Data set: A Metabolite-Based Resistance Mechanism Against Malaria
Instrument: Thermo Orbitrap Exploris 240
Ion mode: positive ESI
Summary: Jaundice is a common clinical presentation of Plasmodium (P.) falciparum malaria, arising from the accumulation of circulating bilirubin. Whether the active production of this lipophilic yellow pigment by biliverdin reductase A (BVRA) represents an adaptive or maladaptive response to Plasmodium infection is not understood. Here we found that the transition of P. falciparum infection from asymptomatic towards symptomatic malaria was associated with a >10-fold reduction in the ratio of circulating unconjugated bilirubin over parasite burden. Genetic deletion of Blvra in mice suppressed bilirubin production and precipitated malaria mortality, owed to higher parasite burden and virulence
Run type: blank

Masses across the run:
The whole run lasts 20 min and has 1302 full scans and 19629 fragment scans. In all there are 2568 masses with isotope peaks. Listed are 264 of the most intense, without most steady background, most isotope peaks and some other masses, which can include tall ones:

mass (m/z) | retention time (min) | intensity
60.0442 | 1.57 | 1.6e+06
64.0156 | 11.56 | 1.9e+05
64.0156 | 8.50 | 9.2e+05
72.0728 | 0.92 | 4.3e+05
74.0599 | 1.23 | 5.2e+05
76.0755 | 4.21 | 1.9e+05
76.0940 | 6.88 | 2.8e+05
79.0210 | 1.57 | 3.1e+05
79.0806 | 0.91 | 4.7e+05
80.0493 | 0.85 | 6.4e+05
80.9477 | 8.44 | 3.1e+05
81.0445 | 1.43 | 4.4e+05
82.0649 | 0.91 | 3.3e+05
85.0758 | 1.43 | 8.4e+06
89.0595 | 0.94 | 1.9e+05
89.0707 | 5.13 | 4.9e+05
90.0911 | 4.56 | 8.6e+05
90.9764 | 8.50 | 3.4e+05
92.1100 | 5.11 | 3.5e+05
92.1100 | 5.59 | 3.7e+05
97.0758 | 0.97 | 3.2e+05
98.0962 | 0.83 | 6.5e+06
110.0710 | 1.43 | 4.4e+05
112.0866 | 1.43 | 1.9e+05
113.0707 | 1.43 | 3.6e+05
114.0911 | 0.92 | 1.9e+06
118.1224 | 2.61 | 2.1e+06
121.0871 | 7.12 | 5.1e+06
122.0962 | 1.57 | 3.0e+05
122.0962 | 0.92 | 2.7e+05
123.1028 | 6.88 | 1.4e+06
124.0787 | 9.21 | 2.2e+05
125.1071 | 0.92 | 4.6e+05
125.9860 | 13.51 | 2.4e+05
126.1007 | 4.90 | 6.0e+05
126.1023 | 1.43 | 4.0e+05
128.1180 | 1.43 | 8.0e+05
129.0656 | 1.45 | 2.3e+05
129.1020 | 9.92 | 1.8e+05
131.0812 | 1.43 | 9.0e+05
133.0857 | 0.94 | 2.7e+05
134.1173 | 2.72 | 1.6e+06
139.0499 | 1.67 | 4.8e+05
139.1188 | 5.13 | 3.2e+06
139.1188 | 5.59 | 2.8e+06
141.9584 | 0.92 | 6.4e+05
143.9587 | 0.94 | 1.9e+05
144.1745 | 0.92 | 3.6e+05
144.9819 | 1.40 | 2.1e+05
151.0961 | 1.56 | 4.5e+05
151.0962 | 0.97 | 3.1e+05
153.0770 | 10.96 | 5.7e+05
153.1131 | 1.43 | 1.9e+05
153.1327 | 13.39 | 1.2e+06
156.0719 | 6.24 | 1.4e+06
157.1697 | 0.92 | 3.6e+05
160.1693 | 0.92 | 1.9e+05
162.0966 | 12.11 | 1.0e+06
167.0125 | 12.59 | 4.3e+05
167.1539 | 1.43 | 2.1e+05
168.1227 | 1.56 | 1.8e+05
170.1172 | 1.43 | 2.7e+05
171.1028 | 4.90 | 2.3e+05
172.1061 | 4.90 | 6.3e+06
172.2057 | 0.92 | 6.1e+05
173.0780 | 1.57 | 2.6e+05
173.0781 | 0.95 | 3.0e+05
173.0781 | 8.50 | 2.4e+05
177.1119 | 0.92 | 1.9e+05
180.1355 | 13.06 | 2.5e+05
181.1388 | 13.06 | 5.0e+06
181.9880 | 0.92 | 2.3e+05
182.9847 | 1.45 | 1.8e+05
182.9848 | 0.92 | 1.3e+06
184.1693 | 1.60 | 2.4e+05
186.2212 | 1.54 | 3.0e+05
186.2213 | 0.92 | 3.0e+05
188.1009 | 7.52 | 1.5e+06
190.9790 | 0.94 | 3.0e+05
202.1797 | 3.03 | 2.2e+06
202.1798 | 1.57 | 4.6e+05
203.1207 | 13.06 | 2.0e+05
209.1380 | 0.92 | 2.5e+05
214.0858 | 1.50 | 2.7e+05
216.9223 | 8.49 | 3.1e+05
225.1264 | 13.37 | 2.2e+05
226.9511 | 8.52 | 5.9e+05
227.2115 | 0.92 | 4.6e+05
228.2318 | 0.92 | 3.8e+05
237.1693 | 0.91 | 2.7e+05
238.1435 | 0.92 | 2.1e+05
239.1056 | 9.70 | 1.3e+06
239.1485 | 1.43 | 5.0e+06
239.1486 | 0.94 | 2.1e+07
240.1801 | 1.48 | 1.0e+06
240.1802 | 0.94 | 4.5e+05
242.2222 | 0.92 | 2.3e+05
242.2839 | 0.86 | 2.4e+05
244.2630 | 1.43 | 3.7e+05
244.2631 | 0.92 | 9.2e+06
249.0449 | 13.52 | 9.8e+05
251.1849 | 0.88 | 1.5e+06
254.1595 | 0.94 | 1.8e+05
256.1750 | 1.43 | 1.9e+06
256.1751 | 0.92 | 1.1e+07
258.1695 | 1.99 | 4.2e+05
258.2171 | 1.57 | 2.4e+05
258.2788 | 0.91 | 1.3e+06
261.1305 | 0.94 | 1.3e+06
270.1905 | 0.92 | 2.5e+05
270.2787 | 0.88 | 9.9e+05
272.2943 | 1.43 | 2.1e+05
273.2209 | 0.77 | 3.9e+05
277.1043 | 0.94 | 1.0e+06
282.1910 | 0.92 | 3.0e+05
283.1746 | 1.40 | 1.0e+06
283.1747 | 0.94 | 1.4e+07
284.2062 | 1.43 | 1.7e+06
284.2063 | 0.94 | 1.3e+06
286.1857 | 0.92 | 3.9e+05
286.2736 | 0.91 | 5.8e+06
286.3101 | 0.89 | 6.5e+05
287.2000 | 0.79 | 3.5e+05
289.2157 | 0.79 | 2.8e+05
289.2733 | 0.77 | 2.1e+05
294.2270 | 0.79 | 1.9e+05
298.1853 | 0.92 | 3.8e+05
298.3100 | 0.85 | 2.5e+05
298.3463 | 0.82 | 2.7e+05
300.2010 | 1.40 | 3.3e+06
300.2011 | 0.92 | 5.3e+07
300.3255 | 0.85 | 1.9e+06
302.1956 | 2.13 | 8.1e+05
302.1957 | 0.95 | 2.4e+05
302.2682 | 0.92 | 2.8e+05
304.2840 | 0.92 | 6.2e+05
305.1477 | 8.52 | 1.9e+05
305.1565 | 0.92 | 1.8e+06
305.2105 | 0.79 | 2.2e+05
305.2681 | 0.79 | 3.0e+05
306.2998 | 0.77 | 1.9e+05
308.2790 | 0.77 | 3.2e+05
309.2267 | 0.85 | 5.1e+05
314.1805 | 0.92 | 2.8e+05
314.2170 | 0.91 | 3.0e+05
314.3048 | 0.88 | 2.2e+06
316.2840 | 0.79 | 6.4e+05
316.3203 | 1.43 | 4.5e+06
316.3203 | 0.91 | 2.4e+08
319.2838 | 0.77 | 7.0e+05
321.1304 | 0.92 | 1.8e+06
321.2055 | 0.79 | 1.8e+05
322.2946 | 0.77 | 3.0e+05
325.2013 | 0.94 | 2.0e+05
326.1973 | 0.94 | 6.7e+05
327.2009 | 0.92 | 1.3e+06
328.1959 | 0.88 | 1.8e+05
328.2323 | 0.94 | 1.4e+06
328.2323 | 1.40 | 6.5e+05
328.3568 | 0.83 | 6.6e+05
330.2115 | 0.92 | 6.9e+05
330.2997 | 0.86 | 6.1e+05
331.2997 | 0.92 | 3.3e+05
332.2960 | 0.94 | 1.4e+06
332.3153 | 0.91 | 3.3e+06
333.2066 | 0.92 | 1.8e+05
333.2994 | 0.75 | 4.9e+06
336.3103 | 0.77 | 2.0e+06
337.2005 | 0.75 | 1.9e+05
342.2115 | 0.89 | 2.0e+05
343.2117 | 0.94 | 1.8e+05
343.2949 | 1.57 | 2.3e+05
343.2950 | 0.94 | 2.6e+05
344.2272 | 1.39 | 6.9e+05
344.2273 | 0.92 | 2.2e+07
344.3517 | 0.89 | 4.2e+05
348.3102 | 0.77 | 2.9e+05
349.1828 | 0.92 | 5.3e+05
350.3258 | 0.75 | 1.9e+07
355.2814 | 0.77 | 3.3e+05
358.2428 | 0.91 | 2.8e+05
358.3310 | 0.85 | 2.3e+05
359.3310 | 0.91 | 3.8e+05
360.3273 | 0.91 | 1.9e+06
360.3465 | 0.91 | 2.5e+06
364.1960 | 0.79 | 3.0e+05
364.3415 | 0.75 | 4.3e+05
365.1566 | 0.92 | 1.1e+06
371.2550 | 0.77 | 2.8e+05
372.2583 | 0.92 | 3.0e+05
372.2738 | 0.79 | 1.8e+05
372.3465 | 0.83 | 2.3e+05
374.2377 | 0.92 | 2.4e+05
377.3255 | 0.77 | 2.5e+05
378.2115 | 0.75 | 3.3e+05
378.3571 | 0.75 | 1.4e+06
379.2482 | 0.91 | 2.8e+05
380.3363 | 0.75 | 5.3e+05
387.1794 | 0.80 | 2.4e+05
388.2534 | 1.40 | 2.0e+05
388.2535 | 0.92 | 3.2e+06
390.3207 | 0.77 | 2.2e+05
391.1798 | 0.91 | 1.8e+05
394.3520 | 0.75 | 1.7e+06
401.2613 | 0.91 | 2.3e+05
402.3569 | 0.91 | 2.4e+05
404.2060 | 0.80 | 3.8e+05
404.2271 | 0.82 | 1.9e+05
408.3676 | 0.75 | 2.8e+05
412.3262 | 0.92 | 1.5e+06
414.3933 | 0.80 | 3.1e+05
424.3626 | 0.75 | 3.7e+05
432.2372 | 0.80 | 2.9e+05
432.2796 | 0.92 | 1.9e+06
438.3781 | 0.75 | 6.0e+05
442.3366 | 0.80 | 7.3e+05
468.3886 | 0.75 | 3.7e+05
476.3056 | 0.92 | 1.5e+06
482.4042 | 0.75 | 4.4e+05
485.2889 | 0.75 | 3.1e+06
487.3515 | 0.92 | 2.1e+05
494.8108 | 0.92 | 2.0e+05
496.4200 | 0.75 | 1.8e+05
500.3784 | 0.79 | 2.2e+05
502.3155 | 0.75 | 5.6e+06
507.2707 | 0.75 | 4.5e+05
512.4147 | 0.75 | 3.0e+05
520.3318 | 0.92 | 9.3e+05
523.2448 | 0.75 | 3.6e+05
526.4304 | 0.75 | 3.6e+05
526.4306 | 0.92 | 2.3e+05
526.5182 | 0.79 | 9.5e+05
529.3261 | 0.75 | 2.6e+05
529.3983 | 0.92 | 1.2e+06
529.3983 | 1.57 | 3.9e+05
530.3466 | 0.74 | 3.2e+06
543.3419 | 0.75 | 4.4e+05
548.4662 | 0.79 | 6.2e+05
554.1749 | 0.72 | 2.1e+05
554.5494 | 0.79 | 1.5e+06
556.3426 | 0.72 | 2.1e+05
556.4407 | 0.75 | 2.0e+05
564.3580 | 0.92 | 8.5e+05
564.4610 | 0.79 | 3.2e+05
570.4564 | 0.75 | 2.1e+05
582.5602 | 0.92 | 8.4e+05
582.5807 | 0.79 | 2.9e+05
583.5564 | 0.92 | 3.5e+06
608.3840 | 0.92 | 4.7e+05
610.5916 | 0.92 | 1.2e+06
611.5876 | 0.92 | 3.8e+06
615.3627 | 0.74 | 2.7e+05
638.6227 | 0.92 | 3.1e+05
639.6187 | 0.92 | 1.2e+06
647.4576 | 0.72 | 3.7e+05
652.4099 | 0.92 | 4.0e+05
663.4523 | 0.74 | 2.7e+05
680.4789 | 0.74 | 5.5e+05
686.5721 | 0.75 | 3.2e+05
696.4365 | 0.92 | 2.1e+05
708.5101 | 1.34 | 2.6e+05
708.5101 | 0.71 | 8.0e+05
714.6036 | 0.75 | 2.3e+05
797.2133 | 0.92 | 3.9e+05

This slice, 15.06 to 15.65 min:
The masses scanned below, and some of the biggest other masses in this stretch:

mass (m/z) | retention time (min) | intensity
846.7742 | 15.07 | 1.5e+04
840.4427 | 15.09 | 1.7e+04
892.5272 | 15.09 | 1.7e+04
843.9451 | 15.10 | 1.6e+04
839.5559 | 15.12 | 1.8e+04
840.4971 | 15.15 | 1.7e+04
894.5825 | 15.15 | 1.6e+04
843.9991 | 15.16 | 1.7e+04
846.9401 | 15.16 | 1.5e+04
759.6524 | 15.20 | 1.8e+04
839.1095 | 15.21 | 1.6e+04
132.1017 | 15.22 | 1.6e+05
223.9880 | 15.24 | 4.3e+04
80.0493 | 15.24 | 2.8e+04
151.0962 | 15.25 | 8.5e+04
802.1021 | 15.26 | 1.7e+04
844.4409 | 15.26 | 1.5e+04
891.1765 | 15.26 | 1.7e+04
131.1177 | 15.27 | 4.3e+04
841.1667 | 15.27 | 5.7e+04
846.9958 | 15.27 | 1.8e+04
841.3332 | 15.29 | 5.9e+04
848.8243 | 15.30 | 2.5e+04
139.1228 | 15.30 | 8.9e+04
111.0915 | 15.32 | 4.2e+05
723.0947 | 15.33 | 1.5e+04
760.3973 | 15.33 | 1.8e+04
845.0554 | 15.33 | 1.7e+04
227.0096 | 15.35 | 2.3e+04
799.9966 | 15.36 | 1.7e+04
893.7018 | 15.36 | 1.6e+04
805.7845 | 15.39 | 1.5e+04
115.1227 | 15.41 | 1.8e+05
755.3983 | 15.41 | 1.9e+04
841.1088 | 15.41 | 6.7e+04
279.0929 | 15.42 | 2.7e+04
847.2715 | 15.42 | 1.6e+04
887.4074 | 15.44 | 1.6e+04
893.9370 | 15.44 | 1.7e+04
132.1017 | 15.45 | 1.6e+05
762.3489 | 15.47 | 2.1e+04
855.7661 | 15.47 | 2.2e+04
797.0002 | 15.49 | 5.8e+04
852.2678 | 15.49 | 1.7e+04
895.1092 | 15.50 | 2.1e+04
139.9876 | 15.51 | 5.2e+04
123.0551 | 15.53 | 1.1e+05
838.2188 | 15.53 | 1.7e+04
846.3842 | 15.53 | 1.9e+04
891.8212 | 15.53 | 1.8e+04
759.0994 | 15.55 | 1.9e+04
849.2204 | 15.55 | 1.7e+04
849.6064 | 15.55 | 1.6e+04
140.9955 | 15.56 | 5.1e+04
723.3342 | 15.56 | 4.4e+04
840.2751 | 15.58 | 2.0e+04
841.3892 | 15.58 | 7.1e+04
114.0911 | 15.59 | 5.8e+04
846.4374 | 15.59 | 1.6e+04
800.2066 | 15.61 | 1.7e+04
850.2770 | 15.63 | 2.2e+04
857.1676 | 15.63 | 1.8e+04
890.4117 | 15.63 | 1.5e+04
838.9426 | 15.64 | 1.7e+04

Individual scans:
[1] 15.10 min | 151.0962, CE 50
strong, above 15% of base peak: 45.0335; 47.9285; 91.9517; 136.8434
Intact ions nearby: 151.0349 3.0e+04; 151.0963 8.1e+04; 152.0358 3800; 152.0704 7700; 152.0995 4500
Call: Composition C6H15O4+; not identified further. (p = 1.00).
Candidates for C6H14O4 [M+H]+, with the chance of each: Triethylene glycol, OCCOCCOCCO (0.25) | 2,4-dimethoxybutane-1,3-diol, COCC(O)C(CO)OC (0.04) | other (0.71)
Peak assignments: m/z 45.0335 C2H5O+

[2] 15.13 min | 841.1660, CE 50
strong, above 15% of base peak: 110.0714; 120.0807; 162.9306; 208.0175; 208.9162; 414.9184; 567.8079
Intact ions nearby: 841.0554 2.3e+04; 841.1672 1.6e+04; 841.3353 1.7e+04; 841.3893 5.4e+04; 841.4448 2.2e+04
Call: No confident match or formula. The spectrum may be mixed.

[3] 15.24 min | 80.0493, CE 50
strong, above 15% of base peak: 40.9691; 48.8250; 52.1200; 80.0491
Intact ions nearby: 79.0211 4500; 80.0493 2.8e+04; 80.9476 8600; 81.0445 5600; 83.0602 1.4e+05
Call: Composition C5H6N+; not identified further. Possibly formed in the source.

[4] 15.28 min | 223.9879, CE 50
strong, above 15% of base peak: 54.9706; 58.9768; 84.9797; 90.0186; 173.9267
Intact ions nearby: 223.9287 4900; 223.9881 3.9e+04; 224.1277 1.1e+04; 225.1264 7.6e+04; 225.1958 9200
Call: Likely inorganic or metal-containing ion. (p = 0.65)

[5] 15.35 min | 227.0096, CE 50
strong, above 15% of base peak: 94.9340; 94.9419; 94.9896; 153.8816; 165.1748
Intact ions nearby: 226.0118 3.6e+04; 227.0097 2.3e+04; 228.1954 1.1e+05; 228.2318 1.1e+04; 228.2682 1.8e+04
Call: Likely inorganic or metal-containing ion. (p = 0.65) The spectrum may be mixed.

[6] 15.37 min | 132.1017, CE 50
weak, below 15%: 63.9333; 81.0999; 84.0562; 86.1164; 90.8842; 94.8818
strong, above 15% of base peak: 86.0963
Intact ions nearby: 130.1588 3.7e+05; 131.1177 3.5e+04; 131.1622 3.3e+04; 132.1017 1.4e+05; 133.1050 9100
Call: Ion C6H14NO2+, likely [M+H]+ of C6H13NO2; structure open. (p = 0.92). Likely class: Carboxylic acids and derivatives.
Candidates for C6H13NO2 [M+H]+, with the chance of each: Isoleucine, CCC(C)C(N)C(=O)O (0.15) | Leucine, CC(C)CC(N)C(=O)O (0.04) | other (0.81)
Peak assignments: m/z 86.0963 C5H12N+ loss of CH2O2

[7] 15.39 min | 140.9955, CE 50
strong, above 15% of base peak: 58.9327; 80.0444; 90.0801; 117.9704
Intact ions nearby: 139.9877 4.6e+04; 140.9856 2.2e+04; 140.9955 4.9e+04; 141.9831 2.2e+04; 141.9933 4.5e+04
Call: Likely inorganic or metal-containing ion. This scan alone may not settle the call. (p = 0.78)

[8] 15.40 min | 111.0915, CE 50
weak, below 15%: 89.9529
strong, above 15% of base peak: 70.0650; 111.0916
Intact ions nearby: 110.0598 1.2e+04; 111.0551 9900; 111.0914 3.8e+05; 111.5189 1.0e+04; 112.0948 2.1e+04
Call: Composition C6H11N2+; not identified further. This scan alone may not settle the call. (p = 0.97).
Peak assignments: m/z 111.0916 C6H11N2+ precursor | m/z 70.0650 C4H8N+ loss of C2H3N

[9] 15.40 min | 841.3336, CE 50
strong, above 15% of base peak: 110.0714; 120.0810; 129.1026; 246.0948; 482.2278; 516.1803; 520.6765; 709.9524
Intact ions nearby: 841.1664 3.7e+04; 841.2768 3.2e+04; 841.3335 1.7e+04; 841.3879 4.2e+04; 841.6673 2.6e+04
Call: Unknown. The spectrum may be mixed.

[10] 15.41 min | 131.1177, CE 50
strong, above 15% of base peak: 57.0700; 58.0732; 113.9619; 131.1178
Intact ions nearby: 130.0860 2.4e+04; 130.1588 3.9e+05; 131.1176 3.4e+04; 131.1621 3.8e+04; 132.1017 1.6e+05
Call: Best ion formula, uncertain: C6H15N2O+. The spectrum may be mixed.

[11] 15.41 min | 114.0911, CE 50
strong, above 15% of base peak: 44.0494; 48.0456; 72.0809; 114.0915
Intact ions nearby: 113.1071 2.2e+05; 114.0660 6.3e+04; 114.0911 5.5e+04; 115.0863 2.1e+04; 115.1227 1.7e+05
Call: Ion C6H12NO+, likely [M+H]+ of C6H11NO; structure open. (p = 0.79) The spectrum may be mixed.
Candidates for C6H11NO [M+H]+, with the chance of each: 1-(2,3-dimethylaziridin-1-yl)ethanone, CC(=O)N1C(C)C1C (0.18) | 1-(2,2-dimethylaziridin-1-yl)ethanone, CC(=O)N1CC1(C)C (0.08) | N-acetylpyrrolidine, CC(=O)N1CCCC1 (0.05) | other (0.69)
Peak assignments: m/z 114.0915 C6H12NO+ precursor | m/z 72.0809 C4H10N+ loss of C2H2O | m/z 44.0494 C2H6N+ loss of C4H6O

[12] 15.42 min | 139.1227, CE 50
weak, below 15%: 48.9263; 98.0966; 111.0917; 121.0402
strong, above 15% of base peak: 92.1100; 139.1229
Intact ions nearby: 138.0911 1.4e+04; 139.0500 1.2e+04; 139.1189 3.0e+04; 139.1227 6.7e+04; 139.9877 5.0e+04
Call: Composition C8H15N2+; not identified further.

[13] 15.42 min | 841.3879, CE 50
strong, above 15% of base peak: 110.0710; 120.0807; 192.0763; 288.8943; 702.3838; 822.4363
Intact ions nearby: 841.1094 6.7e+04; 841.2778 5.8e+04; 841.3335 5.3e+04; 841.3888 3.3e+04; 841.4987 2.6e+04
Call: Unknown. The spectrum may be mixed.

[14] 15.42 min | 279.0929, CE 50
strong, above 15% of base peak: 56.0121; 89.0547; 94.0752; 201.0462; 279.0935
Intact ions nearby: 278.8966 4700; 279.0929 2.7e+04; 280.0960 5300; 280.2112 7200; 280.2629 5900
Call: [M+H]+ of C18H15OP; a weak lead is Triphenylphosphine oxide, O=P(c1ccccc1)(c1ccccc1)c1ccccc1 or something close to it.

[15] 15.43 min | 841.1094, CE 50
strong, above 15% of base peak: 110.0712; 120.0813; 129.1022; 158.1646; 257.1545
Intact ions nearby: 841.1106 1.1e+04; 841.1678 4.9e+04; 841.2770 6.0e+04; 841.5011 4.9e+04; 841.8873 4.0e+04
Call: Not annotated. The spectrum may be mixed.

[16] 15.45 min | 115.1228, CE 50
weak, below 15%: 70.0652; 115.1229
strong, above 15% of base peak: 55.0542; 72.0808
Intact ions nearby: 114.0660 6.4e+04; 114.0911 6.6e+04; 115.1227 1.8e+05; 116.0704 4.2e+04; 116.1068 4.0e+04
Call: Ion C6H15N2+, likely [M+H]+ of C6H14N2; structure open. (p = 0.74).
Candidates for C6H14N2 [M+H]+, with the chance of each: 2,4,5-trimethylimidazolidine, CC1NC(C)C(C)N1 (0.05) | 2-methyl-1,3-diazepane, CC1NCCCCN1 (0.04) | N'-ethenylbutane-1,4-diamine, C=CNCCCCN (0.04) | 2-(aziridin-1-yl)-2-methylpropan-1-amine, CC(C)(CN)N1CC1 (0.03) | other (0.84)
Peak assignments: m/z 115.1229 C6H15N2+ precursor | m/z 72.0808 C4H10N+ loss of C2H5N | m/z 70.0652 C4H8N+ loss of C2H7N | m/z 55.0542 C4H7+ loss of C2H8N2

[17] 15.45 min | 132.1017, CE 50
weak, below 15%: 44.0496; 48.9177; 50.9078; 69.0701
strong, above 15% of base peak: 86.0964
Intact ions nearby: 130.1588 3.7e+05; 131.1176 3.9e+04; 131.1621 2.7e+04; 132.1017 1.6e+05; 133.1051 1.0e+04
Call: Ion C6H14NO2+, likely [M+H]+ of C6H13NO2; structure open. (p = 0.80). Likely class: Carboxylic acids and derivatives.
Candidates for C6H13NO2 [M+H]+, with the chance of each: Leucine, CC(C)CC(N)C(=O)O (0.26) | other (0.74)
Peak assignments: m/z 86.0964 C5H12N+ loss of CH2O2 | m/z 69.0701 C5H9+ loss of CH5NO2 | m/z 44.0496 C2H6N+ loss of C4H8O2

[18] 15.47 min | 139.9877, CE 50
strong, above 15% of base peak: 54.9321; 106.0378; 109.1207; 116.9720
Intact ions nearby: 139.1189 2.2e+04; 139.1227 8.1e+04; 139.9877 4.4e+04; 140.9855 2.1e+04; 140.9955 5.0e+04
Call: Likely inorganic or metal-containing ion. This scan alone may not settle the call. (p = 0.78)

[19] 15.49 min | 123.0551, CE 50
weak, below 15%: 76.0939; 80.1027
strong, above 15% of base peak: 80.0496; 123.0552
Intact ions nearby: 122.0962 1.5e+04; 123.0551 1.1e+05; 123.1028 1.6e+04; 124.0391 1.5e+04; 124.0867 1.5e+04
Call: Ion C6H7N2O+, likely [M+H]+ of C6H6N2O; structure open. (p = 0.81).
Candidates for C6H6N2O [M+H]+, with the chance of each: Nicotinamide, NC(=O)c1cccnc1 (0.32) | Isonicotinamide, NC(=O)c1ccncc1 (0.08) | 4H-pyrrolo[1,2-e][1,2,5]oxadiazine, C1=NOc2cccn2C1 (0.06) | other (0.54)
Peak assignments: m/z 123.0552 C6H7N2O+ precursor | m/z 80.0496 C5H6N+ loss of HNCO

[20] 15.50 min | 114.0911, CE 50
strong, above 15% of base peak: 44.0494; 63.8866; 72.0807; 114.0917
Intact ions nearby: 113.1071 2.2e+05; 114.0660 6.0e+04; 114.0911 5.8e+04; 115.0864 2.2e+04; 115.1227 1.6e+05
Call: Ion C6H12NO+, likely [M+H]+ of C6H11NO; structure open. (p = 0.87) The spectrum may be mixed.
Candidates for C6H11NO [M+H]+, with the chance of each: 1-(2,3-dimethylaziridin-1-yl)ethanone, CC(=O)N1C(C)C1C (0.17) | 1-(2,2-dimethylaziridin-1-yl)ethanone, CC(=O)N1CC1(C)C (0.08) | N-acetylpyrrolidine, CC(=O)N1CCCC1 (0.05) | other (0.70)
Peak assignments: m/z 114.0917 C6H12NO+ precursor | m/z 72.0807 C4H10N+ loss of C2H2O | m/z 44.0494 C2H6N+ loss of C4H6O

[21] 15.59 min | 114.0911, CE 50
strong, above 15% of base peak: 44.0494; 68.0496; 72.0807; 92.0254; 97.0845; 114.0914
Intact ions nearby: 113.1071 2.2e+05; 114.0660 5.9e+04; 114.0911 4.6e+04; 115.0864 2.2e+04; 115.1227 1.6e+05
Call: Ion C6H12NO+, likely [M+H]+ of C6H11NO; structure open. (p = 0.71) The spectrum may be mixed.
Candidates, with the chance of each: 1-(2,3-dimethylaziridin-1-yl)ethanone, CC(=O)N1C(C)C1C as [M+H]+ (0.18) | 1-(2,2-dimethylaziridin-1-yl)ethanone, CC(=O)N1CC1(C)C as [M+H]+ (0.10) | Norleucine, CCCCC(N)C(=O)O as [M+H-H2O]+ (0.04) | other (0.68)
Peak assignments: m/z 114.0914 C6H12NO+ precursor | m/z 72.0807 C4H10N+ loss of C2H2O | m/z 68.0496 C4H6N+ loss of C2H6O | m/z 44.0494 C2H6N+ loss of C4H6O

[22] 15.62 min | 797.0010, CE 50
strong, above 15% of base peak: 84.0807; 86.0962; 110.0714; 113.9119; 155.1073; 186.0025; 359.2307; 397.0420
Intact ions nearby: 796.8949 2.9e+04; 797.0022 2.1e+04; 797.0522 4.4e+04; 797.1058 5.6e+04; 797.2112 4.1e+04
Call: Unassigned. The spectrum may be mixed.

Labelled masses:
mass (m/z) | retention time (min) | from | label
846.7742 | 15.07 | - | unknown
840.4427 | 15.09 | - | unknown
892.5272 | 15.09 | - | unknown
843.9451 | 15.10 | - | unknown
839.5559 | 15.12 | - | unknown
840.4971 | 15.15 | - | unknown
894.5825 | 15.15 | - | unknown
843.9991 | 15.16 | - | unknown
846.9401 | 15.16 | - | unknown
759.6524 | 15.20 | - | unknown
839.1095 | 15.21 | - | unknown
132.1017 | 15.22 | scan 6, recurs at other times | probably C6H13NO2 [M+H]+ (perhaps background, or a peak's tail)
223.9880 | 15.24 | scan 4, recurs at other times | probably an inorganic or metal-containing ion (perhaps background, or a peak's tail)
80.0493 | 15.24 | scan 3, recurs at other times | probably C5H6N+ (perhaps background, or a peak's tail)
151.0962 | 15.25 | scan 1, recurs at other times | C6H15O4+ (perhaps background, or a peak's tail)
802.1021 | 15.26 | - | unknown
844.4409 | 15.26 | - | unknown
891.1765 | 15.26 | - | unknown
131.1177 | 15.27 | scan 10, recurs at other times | tentatively C6H15N2O+ (the spectrum may be mixed) (perhaps background, or a peak's tail)
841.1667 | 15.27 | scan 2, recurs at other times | unknown (perhaps background, or a peak's tail)
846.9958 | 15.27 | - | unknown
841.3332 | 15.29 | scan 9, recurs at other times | unknown (perhaps background, or a peak's tail)
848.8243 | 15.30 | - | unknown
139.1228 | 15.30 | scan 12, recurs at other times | probably C8H15N2+ (perhaps background, or a peak's tail)
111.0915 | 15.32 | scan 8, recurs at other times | probably C6H11N2+ (perhaps background, or a peak's tail)
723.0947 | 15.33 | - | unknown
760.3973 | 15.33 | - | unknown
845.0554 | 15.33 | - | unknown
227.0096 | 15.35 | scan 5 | probably an inorganic or metal-containing ion
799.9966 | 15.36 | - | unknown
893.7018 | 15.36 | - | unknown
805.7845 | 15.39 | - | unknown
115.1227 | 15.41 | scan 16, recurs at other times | probably C6H14N2 [M+H]+ (perhaps background, or a peak's tail)
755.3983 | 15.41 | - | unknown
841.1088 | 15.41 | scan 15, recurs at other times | unknown (perhaps background, or a peak's tail)
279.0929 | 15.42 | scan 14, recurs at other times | tentatively Triphenylphosphine oxide or an isomer, C18H15OP [M+H]+, usually a lab contaminant (perhaps background, or a peak's tail)
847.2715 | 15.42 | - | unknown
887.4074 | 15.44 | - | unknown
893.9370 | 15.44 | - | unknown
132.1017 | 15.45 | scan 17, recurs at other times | probably C6H13NO2 [M+H]+ (perhaps background, or a peak's tail)
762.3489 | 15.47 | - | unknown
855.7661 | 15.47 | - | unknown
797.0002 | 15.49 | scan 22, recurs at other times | unknown (perhaps background, or a peak's tail)
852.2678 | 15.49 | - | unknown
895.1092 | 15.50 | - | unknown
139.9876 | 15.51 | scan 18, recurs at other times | probably an inorganic or metal-containing ion (perhaps background, or a peak's tail)
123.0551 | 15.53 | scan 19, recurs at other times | probably C6H6N2O [M+H]+ (perhaps background, or a peak's tail)
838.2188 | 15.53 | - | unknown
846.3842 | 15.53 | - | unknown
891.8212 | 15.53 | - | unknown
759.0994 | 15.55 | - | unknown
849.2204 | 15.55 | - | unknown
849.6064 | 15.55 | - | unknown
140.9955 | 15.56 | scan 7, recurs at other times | probably an inorganic or metal-containing ion (perhaps background, or a peak's tail)
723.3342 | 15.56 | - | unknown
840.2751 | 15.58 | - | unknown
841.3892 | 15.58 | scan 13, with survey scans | probably an isotope peak of 841.0551
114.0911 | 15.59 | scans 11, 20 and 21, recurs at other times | probably C6H11NO [M+H]+ (the spectrum may be mixed) (perhaps background, or a peak's tail)
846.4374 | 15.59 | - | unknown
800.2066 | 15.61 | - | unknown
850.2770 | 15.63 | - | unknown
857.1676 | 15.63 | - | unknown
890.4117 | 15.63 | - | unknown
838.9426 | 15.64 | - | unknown